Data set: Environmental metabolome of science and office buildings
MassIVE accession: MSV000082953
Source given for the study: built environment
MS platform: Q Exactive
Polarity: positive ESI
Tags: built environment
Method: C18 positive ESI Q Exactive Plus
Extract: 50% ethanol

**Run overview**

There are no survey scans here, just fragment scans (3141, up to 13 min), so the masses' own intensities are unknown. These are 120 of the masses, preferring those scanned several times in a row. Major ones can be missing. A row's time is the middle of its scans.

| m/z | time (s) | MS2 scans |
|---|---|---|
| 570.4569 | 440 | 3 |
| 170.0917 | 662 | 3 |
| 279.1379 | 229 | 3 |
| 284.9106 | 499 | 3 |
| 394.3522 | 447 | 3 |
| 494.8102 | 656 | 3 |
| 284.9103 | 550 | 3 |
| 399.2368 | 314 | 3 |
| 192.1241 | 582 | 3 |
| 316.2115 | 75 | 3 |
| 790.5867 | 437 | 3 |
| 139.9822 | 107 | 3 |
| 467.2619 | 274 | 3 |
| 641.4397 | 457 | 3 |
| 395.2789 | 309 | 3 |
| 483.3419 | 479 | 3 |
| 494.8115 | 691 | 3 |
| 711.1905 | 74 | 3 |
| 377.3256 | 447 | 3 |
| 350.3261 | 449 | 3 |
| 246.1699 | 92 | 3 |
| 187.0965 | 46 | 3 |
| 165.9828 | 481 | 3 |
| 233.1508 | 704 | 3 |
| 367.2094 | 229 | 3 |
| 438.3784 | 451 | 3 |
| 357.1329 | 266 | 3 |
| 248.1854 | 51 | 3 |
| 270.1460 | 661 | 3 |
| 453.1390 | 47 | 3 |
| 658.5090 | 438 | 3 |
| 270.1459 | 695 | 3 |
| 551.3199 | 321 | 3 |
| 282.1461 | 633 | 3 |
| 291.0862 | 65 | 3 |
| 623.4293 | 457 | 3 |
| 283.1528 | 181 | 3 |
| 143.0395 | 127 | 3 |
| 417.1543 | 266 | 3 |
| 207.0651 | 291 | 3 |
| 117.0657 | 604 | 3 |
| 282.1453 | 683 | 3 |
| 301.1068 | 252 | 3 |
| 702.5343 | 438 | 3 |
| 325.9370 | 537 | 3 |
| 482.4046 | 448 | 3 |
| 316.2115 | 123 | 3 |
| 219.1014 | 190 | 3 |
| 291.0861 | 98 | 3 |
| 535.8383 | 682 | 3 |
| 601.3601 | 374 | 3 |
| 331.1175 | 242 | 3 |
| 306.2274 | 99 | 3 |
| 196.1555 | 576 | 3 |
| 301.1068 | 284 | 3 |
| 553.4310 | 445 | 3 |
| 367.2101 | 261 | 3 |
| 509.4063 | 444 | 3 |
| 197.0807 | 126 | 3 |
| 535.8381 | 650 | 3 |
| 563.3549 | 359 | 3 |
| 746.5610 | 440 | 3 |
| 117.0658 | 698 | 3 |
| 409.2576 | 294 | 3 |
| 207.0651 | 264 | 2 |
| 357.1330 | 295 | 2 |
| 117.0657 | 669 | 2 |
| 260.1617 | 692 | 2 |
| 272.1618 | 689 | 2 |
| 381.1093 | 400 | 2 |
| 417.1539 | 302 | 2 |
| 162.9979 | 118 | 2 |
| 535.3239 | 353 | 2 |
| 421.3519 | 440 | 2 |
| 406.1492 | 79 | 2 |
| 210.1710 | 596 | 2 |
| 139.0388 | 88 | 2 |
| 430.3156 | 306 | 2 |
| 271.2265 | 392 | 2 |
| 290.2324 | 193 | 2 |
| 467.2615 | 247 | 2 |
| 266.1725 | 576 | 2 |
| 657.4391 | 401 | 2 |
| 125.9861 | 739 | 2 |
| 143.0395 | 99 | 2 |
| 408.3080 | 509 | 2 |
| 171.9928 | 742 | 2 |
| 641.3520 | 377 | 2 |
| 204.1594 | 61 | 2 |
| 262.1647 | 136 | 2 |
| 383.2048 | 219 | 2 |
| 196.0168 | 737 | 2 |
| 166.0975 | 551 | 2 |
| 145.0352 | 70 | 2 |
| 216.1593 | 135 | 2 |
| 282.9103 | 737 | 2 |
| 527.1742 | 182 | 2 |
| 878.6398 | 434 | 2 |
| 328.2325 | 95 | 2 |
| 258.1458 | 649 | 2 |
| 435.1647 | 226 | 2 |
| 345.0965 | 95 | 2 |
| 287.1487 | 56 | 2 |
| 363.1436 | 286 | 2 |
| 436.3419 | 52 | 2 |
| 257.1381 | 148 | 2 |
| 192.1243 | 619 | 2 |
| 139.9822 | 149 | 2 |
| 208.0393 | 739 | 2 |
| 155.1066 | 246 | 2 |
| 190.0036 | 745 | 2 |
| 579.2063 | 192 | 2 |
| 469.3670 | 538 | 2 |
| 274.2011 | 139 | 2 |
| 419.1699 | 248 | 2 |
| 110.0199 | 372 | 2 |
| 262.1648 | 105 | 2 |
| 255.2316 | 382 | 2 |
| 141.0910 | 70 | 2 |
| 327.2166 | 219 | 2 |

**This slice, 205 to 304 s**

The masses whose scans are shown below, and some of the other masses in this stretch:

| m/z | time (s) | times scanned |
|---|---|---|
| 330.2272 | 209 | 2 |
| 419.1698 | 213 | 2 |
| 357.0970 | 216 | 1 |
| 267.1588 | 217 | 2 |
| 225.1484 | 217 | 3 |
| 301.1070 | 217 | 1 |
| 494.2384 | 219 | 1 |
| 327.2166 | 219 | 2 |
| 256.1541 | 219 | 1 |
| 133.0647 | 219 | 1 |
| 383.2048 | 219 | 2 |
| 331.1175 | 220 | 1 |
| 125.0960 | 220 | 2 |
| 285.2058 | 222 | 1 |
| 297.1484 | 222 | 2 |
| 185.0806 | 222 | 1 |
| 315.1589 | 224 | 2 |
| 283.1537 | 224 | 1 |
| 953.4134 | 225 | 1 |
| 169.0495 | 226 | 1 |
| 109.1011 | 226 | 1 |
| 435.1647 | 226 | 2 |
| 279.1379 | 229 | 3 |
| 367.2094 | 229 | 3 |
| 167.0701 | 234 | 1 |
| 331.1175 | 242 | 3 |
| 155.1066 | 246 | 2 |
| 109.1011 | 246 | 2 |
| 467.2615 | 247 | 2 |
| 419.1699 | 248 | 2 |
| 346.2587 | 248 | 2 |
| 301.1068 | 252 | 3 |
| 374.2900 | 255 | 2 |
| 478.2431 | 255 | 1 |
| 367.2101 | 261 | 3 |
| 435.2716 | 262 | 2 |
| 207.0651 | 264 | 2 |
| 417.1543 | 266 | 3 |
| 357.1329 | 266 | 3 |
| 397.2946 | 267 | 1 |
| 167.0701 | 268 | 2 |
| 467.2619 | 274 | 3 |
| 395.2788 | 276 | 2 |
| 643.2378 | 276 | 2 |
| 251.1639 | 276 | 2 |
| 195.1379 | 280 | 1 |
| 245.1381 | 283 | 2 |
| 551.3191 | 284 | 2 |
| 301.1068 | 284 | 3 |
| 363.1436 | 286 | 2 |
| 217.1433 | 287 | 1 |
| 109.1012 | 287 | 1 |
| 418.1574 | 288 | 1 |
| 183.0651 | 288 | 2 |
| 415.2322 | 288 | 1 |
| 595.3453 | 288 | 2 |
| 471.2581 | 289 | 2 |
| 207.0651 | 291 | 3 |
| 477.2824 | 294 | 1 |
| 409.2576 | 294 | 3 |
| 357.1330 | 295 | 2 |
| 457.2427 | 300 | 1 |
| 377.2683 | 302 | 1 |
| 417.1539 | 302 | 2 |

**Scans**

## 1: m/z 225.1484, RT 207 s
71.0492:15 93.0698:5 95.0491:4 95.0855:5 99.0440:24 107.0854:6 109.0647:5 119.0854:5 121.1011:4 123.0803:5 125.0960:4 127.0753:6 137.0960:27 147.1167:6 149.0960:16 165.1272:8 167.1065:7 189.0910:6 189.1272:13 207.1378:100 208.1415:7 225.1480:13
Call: The ion is C13H21O3+.
Assigned peaks:
  225.1480 = C13H21O3+ precursor
  207.1378 = C13H19O2+
  189.1272 = C13H17O+
  167.1065 = C10H15O2+
  165.1272 = C11H17O+
  149.0960 = C10H13O+
  147.1167 = C11H15+
  137.0960 = C9H13O+
  127.0753 = C7H11O2+
  123.0803 = C8H11O+
  121.1011 = C9H13+
  119.0854 = C9H11+
  109.0647 = C7H9O+
  107.0854 = C8H11+
  99.0440 = C5H7O2+
  95.0855 = C7H11+
  95.0491 = C6H7O+
  93.0698 = C7H9+
  71.0492 = C4H7O+

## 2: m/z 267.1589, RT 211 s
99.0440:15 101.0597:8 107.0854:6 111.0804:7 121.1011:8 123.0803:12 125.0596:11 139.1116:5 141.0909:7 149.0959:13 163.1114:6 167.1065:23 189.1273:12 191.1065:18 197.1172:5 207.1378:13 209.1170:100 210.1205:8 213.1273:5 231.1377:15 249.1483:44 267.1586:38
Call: The ion is C15H23O4+.
Assigned peaks:
  267.1586 = C15H23O4+ precursor
  249.1483 = C15H21O3+
  231.1377 = C15H19O2+
  213.1273 = C15H17O+
  209.1170 = C12H17O3+
  207.1378 = C13H19O2+
  197.1172 = C11H17O3+
  191.1065 = C12H15O2+
  189.1273 = C13H17O+
  167.1065 = C10H15O2+
  163.1114 = C11H15O+
  149.0959 = C10H13O+
  141.0909 = C8H13O2+
  139.1116 = C9H15O+
  125.0596 = C7H9O2+
  123.0803 = C8H11O+
  121.1011 = C9H13+
  111.0804 = C7H11O+
  107.0854 = C8H11+
  101.0597 = C5H9O2+
  99.0440 = C5H7O2+

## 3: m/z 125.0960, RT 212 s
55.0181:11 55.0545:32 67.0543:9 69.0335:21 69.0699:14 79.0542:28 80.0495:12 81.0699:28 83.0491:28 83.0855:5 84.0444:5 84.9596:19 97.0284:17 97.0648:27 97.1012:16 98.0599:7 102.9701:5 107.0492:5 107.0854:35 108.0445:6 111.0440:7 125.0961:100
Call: The ion is C8H13O+.
Assigned peaks:
  107.0854 = C8H11+
  97.1012 = C7H13+
  97.0648 = C6H9O+
  83.0855 = C6H11+
  83.0491 = C5H7O+
  81.0699 = C6H9+
  79.0542 = C6H7+
  69.0699 = C5H9+
  69.0335 = C4H5O+
  67.0543 = C5H7+
  55.0545 = C4H7+
  55.0181 = C3H3O+

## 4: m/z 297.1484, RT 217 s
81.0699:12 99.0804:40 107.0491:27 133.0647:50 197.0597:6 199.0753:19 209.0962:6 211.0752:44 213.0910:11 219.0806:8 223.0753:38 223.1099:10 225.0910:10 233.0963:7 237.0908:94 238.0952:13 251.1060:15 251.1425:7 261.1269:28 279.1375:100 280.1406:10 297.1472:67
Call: The ion is C19H21O3+.
Assigned peaks:
  297.1472 = C19H21O3+ precursor
  279.1375 = C19H19O2+
  261.1269 = C19H17O+
  251.1425 = C18H19O+
  251.1060 = C17H15O2+
  237.0908 = C16H13O2+
  233.0963 = C17H13O+
  225.0910 = C15H13O2+
  223.0753 = C15H11O2+
  219.0806 = C16H11O+
  213.0910 = C14H13O2+
  211.0752 = C14H11O2+
  209.0962 = C15H13O+
  199.0753 = C13H11O2+
  197.0597 = C13H9O2+
  133.0647 = C9H9O+
  107.0491 = C7H7O+
  99.0804 = C6H11O+
  81.0699 = C6H9+

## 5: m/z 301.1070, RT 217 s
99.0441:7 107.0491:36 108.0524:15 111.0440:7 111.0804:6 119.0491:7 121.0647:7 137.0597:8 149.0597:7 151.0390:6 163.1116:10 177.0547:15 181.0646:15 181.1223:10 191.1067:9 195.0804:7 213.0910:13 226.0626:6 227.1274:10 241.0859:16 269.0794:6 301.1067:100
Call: The ion is C17H17O5+.
Assigned peaks:
  301.1067 = C17H17O5+ precursor
  241.0859 = C15H13O3+
  226.0626 = C14H10O3+•
  213.0910 = C14H13O2+
  195.0804 = C14H11O+
  181.0646 = C13H9O+
  177.0547 = C10H9O3+
  151.0390 = C8H7O3+
  149.0597 = C9H9O2+
  137.0597 = C8H9O2+
  121.0647 = C8H9O+
  119.0491 = C8H7O+
  111.0804 = C7H11O+
  111.0440 = C6H7O2+
  107.0491 = C7H7O+
  99.0441 = C5H7O2+

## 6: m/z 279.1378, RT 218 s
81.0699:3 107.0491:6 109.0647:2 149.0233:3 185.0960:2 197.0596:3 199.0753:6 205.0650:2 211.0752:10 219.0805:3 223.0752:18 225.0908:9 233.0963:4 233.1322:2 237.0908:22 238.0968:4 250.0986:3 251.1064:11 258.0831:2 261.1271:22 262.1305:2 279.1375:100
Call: The ion is C19H19O2+.
Assigned peaks:
  279.1375 = C19H19O2+ precursor
  261.1271 = C19H17O+
  251.1064 = C17H15O2+
  250.0986 = C17H14O2+•
  237.0908 = C16H13O2+
  233.1322 = C18H17+
  233.0963 = C17H13O+
  225.0908 = C15H13O2+
  223.0752 = C15H11O2+
  219.0805 = C16H11O+
  211.0752 = C14H11O2+
  205.0650 = C15H9O+
  199.0753 = C13H11O2+
  197.0596 = C13H9O2+
  185.0960 = C13H13O+
  109.0647 = C7H9O+
  107.0491 = C7H7O+
  81.0699 = C6H9+

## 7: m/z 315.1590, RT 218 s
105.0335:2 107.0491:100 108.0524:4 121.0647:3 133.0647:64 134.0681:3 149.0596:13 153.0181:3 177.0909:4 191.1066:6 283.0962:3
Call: C19H22O4, [M+H]+: Platyphyllonol or an isomer (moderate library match). C(CC(O)CC(=O)CCc1ccc(O)cc1)c1ccc(O)cc1. (Phenylpropanoids and polyketides > Diarylheptanoids).
Assigned peaks:
  133.0647 = C9H9O+
  121.0647 = C8H9O+
  107.0491 = C7H7O+

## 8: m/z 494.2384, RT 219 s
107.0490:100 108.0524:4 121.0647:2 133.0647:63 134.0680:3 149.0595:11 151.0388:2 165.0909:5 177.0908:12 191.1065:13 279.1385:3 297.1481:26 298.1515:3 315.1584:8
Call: Neutral formula C25H32O9 ([M+NH4]+); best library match 1,7-bis(4-hydroxyphenyl)-5-[(2R,3R,4S,5S,6R)-3,4,5-trihydroxy-6-(hydroxymethyl)oxan-2-yl]oxyheptan-3-one, SMILES c1(CCC(CC(=O)CCc2ccc(O)cc2)OC2OC(CO)C(O)C(O)C2O)ccc(O)cc1. Stereochemistry is not determined. Belongs to Phenylpropanoids and polyketides > Diarylheptanoids.
Assigned peaks:
  315.1584 = C19H23O4+
  297.1481 = C19H21O3+
  191.1065 = C12H15O2+
  177.0908 = C11H13O2+
  165.0909 = C10H13O2+
  149.0595 = C9H9O2+
  133.0647 = C9H9O+
  121.0647 = C8H9O+
  107.0490 = C7H7O+

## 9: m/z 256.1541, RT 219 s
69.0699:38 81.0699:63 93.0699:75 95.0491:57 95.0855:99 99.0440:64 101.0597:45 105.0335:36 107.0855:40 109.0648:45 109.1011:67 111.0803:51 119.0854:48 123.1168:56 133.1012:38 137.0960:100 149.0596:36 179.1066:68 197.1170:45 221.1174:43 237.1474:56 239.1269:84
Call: The ion is C13H22NO4+.
Assigned peaks:
  239.1269 = C13H19O4+
  221.1174 = C13H17O3+
  197.1170 = C11H17O3+
  179.1066 = C11H15O2+
  137.0960 = C9H13O+
  133.1012 = C10H13+
  123.1168 = C9H15+
  119.0854 = C9H11+
  111.0803 = C7H11O+
  109.1011 = C8H13+
  109.0648 = C7H9O+
  107.0855 = C8H11+
  105.0335 = C7H5O+
  101.0597 = C5H9O2+
  99.0440 = C5H7O2+
  95.0855 = C7H11+
  95.0491 = C6H7O+
  93.0699 = C7H9+
  81.0699 = C6H9+
  69.0699 = C5H9+

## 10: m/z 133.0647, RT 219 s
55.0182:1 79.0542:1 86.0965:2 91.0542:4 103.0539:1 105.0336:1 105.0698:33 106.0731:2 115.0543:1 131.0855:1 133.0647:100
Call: The ion is C9H9O+.
Assigned peaks:
  133.0647 = C9H9O+ precursor
  105.0698 = C8H9+
  91.0542 = C7H7+

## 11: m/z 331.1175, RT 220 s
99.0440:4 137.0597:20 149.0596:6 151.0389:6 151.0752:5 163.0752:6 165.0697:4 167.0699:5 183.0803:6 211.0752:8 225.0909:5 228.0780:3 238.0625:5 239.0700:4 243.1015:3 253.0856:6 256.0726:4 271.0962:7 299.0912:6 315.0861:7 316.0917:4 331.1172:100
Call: C18H19O6+; most likely C18H18O6 as [M+H]+. No structure assigned.
Assigned peaks:
  331.1172 = C18H19O6+ precursor
  315.0861 = C17H15O6+
  299.0912 = C17H15O5+
  271.0962 = C16H15O4+
  256.0726 = C15H12O4+•
  253.0856 = C16H13O3+
  243.1015 = C15H15O3+
  239.0700 = C15H11O3+
  238.0625 = C15H10O3+•
  228.0780 = C14H12O3+•
  225.0909 = C15H13O2+
  211.0752 = C14H11O2+
  183.0803 = C13H11O+
  167.0699 = C9H11O3+
  165.0697 = C13H9+
  163.0752 = C10H11O2+
  151.0752 = C9H11O2+
  151.0389 = C8H7O3+
  149.0596 = C9H9O2+
  137.0597 = C8H9O2+
  99.0440 = C5H7O2+

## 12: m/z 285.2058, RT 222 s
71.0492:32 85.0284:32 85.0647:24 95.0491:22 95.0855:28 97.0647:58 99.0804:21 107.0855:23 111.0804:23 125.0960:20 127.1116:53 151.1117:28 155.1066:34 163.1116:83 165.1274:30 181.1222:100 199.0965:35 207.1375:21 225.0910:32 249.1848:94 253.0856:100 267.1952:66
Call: The ion is C16H29O4+.
Assigned peaks:
  267.1952 = C16H27O3+
  249.1848 = C16H25O2+
  207.1375 = C13H19O2+
  199.0965 = C10H15O4+
  181.1222 = C11H17O2+
  165.1274 = C11H17O+
  155.1066 = C9H15O2+
  151.1117 = C10H15O+
  127.1116 = C8H15O+
  111.0804 = C7H11O+
  107.0855 = C8H11+
  99.0804 = C6H11O+
  97.0647 = C6H9O+
  95.0855 = C7H11+
  95.0491 = C6H7O+
  85.0647 = C5H9O+
  85.0284 = C4H5O2+
  71.0492 = C4H7O+

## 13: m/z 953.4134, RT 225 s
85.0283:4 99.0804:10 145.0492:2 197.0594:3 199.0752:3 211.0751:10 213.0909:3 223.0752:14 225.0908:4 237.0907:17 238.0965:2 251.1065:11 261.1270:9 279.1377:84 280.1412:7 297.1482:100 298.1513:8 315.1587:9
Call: Tentative composition C50H65O18+.
Structure candidates for C25H32O9 [2M+H]+, most likely first:
  OCC1OC(OC2CCc3ccc(O)c(c3)-c3cc(ccc3O)CCC(O)C2)C(O)C(O)C1O, p=0.24
  none of these, p=0.76
Assigned peaks:
  315.1587 = C19H23O4+
  297.1482 = C19H21O3+
  279.1377 = C19H19O2+
  261.1270 = C19H17O+
  251.1065 = C17H15O2+
  237.0907 = C16H13O2+
  223.0752 = C15H11O2+
  211.0751 = C14H11O2+
  99.0804 = C6H11O+

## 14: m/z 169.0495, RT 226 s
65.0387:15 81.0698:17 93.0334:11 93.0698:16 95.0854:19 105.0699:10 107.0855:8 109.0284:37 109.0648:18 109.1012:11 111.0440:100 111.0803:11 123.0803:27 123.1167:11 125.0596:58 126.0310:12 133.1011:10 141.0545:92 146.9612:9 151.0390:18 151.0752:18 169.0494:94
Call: The ion is C8H9O4+.
Assigned peaks:
  169.0494 = C8H9O4+ precursor
  151.0390 = C8H7O3+
  141.0545 = C7H9O3+
  126.0310 = C6H6O3+•
  125.0596 = C7H9O2+
  111.0440 = C6H7O2+
  109.0284 = C6H5O2+
  93.0334 = C6H5O+
  81.0698 = C6H9+
  65.0387 = C5H5+

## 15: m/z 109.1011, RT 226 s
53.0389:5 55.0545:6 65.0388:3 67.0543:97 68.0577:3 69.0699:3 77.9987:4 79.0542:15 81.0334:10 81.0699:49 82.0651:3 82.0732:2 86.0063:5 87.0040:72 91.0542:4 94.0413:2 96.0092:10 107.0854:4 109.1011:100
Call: The ion is C8H13+.
Assigned peaks:
  109.1011 = C8H13+ precursor
  81.0699 = C6H9+
  79.0542 = C6H7+
  67.0543 = C5H7+
  55.0545 = C4H7+
  53.0389 = C4H5+

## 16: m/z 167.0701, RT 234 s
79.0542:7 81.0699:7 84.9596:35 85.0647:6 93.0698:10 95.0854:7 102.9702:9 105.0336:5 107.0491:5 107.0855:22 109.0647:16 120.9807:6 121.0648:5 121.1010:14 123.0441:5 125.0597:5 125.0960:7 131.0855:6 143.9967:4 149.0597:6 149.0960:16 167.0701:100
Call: The ion is C9H11O3+. Possibly formed in the source.
Assigned peaks:
  167.0701 = C9H11O3+ precursor
  149.0597 = C9H9O2+
  125.0597 = C7H9O2+
  123.0441 = C7H7O2+
  121.0648 = C8H9O+
  109.0647 = C7H9O+
  107.0491 = C7H7O+
  105.0336 = C7H5O+
  95.0854 = C7H11+
  93.0698 = C7H9+
  85.0647 = C5H9O+
  81.0699 = C6H9+
  79.0542 = C6H7+

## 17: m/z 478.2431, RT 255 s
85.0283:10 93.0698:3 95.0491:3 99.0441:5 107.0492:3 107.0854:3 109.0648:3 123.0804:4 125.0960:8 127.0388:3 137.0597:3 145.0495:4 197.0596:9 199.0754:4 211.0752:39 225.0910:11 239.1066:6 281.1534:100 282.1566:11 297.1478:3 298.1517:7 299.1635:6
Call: C25H36NO8+; most likely C25H32O8 as [M+NH4]+. No structure assigned.
Assigned peaks:
  299.1635 = C19H23O3+
  281.1534 = C19H21O2+
  239.1066 = C16H15O2+
  225.0910 = C15H13O2+
  211.0752 = C14H11O2+
  197.0596 = C13H9O2+
  145.0495 = C6H9O4+
  99.0441 = C5H7O2+
  85.0283 = C4H5O2+

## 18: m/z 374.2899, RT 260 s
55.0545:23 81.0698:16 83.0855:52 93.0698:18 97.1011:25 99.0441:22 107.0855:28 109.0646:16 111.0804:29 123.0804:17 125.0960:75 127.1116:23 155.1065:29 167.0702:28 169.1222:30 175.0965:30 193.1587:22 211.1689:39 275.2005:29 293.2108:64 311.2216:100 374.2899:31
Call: The ion is C20H40NO5+.
Assigned peaks:
  374.2899 = C20H40NO5+ precursor
  311.2216 = C18H31O4+
  293.2108 = C18H29O3+
  275.2005 = C18H27O2+
  211.1689 = C13H23O2+
  193.1587 = C13H21O+
  175.0965 = C8H15O4+
  169.1222 = C10H17O2+
  167.0702 = C9H11O3+
  155.1065 = C9H15O2+
  127.1116 = C8H15O+
  123.0804 = C8H11O+
  111.0804 = C7H11O+
  109.0646 = C7H9O+
  107.0855 = C8H11+
  99.0441 = C5H7O2+
  97.1011 = C7H13+
  93.0698 = C7H9+
  83.0855 = C6H11+
  81.0698 = C6H9+
  55.0545 = C4H7+

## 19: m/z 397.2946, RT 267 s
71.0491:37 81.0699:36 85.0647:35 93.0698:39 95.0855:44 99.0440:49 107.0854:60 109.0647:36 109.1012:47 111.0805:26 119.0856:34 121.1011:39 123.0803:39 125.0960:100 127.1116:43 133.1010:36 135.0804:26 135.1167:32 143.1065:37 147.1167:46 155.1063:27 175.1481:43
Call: C23H41O5+; most likely C23H40O5 as [M+H]+. No structure assigned.
Assigned peaks:
  175.1481 = C13H19+
  155.1063 = C9H15O2+
  147.1167 = C11H15+
  143.1065 = C8H15O2+
  135.1167 = C10H15+
  135.0804 = C9H11O+
  133.1010 = C10H13+
  127.1116 = C8H15O+
  123.0803 = C8H11O+
  121.1011 = C9H13+
  119.0856 = C9H11+
  111.0805 = C7H11O+
  109.1012 = C8H13+
  109.0647 = C7H9O+
  107.0854 = C8H11+
  99.0440 = C5H7O2+
  95.0855 = C7H11+
  93.0698 = C7H9+
  85.0647 = C5H9O+
  81.0699 = C6H9+
  71.0491 = C4H7O+

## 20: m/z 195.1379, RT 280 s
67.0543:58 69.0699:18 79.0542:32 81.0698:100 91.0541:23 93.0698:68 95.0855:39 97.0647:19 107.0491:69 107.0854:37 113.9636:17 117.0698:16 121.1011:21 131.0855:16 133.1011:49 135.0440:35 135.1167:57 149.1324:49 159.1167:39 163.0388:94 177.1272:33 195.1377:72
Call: The ion is C12H19O2+.
Assigned peaks:
  195.1377 = C12H19O2+ precursor
  177.1272 = C12H17O+
  159.1167 = C12H15+
  149.1324 = C11H17+
  135.1167 = C10H15+
  133.1011 = C10H13+
  131.0855 = C10H11+
  121.1011 = C9H13+
  117.0698 = C9H9+
  107.0854 = C8H11+
  107.0491 = C7H7O+
  97.0647 = C6H9O+
  95.0855 = C7H11+
  93.0698 = C7H9+
  91.0541 = C7H7+
  81.0698 = C6H9+
  79.0542 = C6H7+
  69.0699 = C5H9+
  67.0543 = C5H7+

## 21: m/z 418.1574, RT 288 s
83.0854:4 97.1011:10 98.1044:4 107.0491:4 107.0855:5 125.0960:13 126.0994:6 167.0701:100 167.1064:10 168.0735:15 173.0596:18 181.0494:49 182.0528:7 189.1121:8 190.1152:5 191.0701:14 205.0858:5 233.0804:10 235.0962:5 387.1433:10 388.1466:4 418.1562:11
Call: Tentative composition C22H25O8+. The selected precursor is its M+1 isotope peak.

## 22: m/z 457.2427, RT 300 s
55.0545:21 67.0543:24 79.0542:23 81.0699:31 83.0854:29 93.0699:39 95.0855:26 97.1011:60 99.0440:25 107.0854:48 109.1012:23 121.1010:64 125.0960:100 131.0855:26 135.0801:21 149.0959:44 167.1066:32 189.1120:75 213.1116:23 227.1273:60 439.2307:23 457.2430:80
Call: Tentative composition C23H37O9+. Another ion of the same compound would help confirm this.
Assigned peaks:
  457.2430 = C23H37O9+ precursor
  227.1273 = C12H19O4+
  213.1116 = C11H17O4+
  189.1120 = C9H17O4+
  167.1066 = C10H15O2+
  149.0959 = C10H13O+
  135.0801 = C9H11O+
  131.0855 = C10H11+
  121.1010 = C9H13+
  109.1012 = C8H13+
  107.0854 = C8H11+
  99.0440 = C5H7O2+
  97.1011 = C7H13+
  95.0855 = C7H11+
  93.0699 = C7H9+
  83.0854 = C6H11+
  81.0699 = C6H9+
  79.0542 = C6H7+
  67.0543 = C5H7+
  55.0545 = C4H7+

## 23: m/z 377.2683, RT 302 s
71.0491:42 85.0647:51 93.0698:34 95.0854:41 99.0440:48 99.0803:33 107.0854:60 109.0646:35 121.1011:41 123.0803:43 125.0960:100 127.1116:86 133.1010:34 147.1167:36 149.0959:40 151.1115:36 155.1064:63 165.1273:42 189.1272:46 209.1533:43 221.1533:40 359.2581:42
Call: Precursor ion composition C23H37O4+; no structure assigned.
Assigned peaks:
  359.2581 = C23H35O3+
  221.1533 = C14H21O2+
  209.1533 = C13H21O2+
  189.1272 = C13H17O+
  165.1273 = C11H17O+
  155.1064 = C9H15O2+
  151.1115 = C10H15O+
  149.0959 = C10H13O+
  147.1167 = C11H15+
  133.1010 = C10H13+
  127.1116 = C8H15O+
  123.0803 = C8H11O+
  121.1011 = C9H13+
  109.0646 = C7H9O+
  107.0854 = C8H11+
  99.0803 = C6H11O+
  99.0440 = C5H7O2+
  95.0854 = C7H11+
  93.0698 = C7H9+
  85.0647 = C5H9O+
  71.0491 = C4H7O+

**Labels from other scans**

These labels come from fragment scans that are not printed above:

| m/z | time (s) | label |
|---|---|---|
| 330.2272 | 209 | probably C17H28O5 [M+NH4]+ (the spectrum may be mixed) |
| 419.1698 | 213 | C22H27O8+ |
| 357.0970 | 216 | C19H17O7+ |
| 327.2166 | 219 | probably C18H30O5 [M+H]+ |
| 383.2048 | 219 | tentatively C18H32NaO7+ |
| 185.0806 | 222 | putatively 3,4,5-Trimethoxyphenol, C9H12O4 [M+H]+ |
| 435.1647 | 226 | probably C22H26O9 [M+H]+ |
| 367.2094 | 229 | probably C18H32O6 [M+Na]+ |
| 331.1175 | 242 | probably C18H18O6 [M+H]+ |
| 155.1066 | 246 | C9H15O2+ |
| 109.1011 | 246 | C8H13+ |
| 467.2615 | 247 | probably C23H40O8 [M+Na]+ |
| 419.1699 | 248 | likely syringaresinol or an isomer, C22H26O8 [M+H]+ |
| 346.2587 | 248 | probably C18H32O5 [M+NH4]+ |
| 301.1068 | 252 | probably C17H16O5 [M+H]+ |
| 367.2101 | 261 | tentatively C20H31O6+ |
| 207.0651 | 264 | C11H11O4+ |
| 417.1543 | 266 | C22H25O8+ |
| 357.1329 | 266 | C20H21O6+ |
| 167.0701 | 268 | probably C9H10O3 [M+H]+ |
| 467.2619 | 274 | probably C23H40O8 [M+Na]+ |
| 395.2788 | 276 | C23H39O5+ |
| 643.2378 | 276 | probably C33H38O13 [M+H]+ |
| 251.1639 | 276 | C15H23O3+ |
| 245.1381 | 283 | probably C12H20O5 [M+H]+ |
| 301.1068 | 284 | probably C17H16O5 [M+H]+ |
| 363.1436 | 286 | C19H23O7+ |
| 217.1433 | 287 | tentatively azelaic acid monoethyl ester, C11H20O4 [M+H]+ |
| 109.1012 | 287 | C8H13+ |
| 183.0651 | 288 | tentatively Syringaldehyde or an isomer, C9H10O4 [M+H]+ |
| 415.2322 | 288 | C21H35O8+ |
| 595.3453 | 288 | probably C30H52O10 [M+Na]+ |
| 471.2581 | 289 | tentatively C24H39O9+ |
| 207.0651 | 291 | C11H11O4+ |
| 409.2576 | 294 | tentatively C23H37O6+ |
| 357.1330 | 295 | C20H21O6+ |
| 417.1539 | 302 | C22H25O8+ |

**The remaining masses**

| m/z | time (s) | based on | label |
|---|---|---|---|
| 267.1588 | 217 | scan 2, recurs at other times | C15H23O4+ (perhaps background, or a peak's tail) |
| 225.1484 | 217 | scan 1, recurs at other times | C13H21O3+ (perhaps background, or a peak's tail) |
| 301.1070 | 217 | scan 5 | C17H17O5+ |
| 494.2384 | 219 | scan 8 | putatively 1,7-bis(4-hydroxyphenyl)-5-[(2R,3R,4S,5S,6R)-3,4,5-trihydroxy-6-(hydroxymethyl)oxan-2-yl]oxyheptan-3-one or an isomer, C25H32O9 [M+NH4]+ |
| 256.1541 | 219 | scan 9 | C13H22NO4+ |
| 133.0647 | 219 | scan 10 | C9H9O+ |
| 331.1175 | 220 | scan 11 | probably C18H18O6 [M+H]+ |
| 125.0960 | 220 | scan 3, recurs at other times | C8H13O+ (perhaps background, or a peak's tail) |
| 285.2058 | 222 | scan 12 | C16H29O4+ |
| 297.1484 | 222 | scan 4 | C19H21O3+ |
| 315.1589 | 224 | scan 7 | tentatively Platyphyllonol or an isomer, C19H22O4 [M+H]+ |
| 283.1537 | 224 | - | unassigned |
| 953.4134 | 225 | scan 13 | tentatively C50H65O18+ |
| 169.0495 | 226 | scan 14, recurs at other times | C8H9O4+ (perhaps background, or a peak's tail) |
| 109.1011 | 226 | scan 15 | C8H13+ |
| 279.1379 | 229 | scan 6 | C19H19O2+ |
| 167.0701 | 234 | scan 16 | C9H11O3+ |
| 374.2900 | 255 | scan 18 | C20H40NO5+ |
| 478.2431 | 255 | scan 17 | probably C25H32O8 [M+NH4]+ |
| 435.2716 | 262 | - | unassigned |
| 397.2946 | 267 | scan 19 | probably C23H40O5 [M+H]+ |
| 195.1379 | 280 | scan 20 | C12H19O2+ |
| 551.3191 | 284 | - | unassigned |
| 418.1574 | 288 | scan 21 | perhaps an isotope peak of C22H25O8+ |
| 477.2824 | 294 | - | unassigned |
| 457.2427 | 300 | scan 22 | tentatively C23H37O9+ |
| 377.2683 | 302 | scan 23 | C23H37O4+ |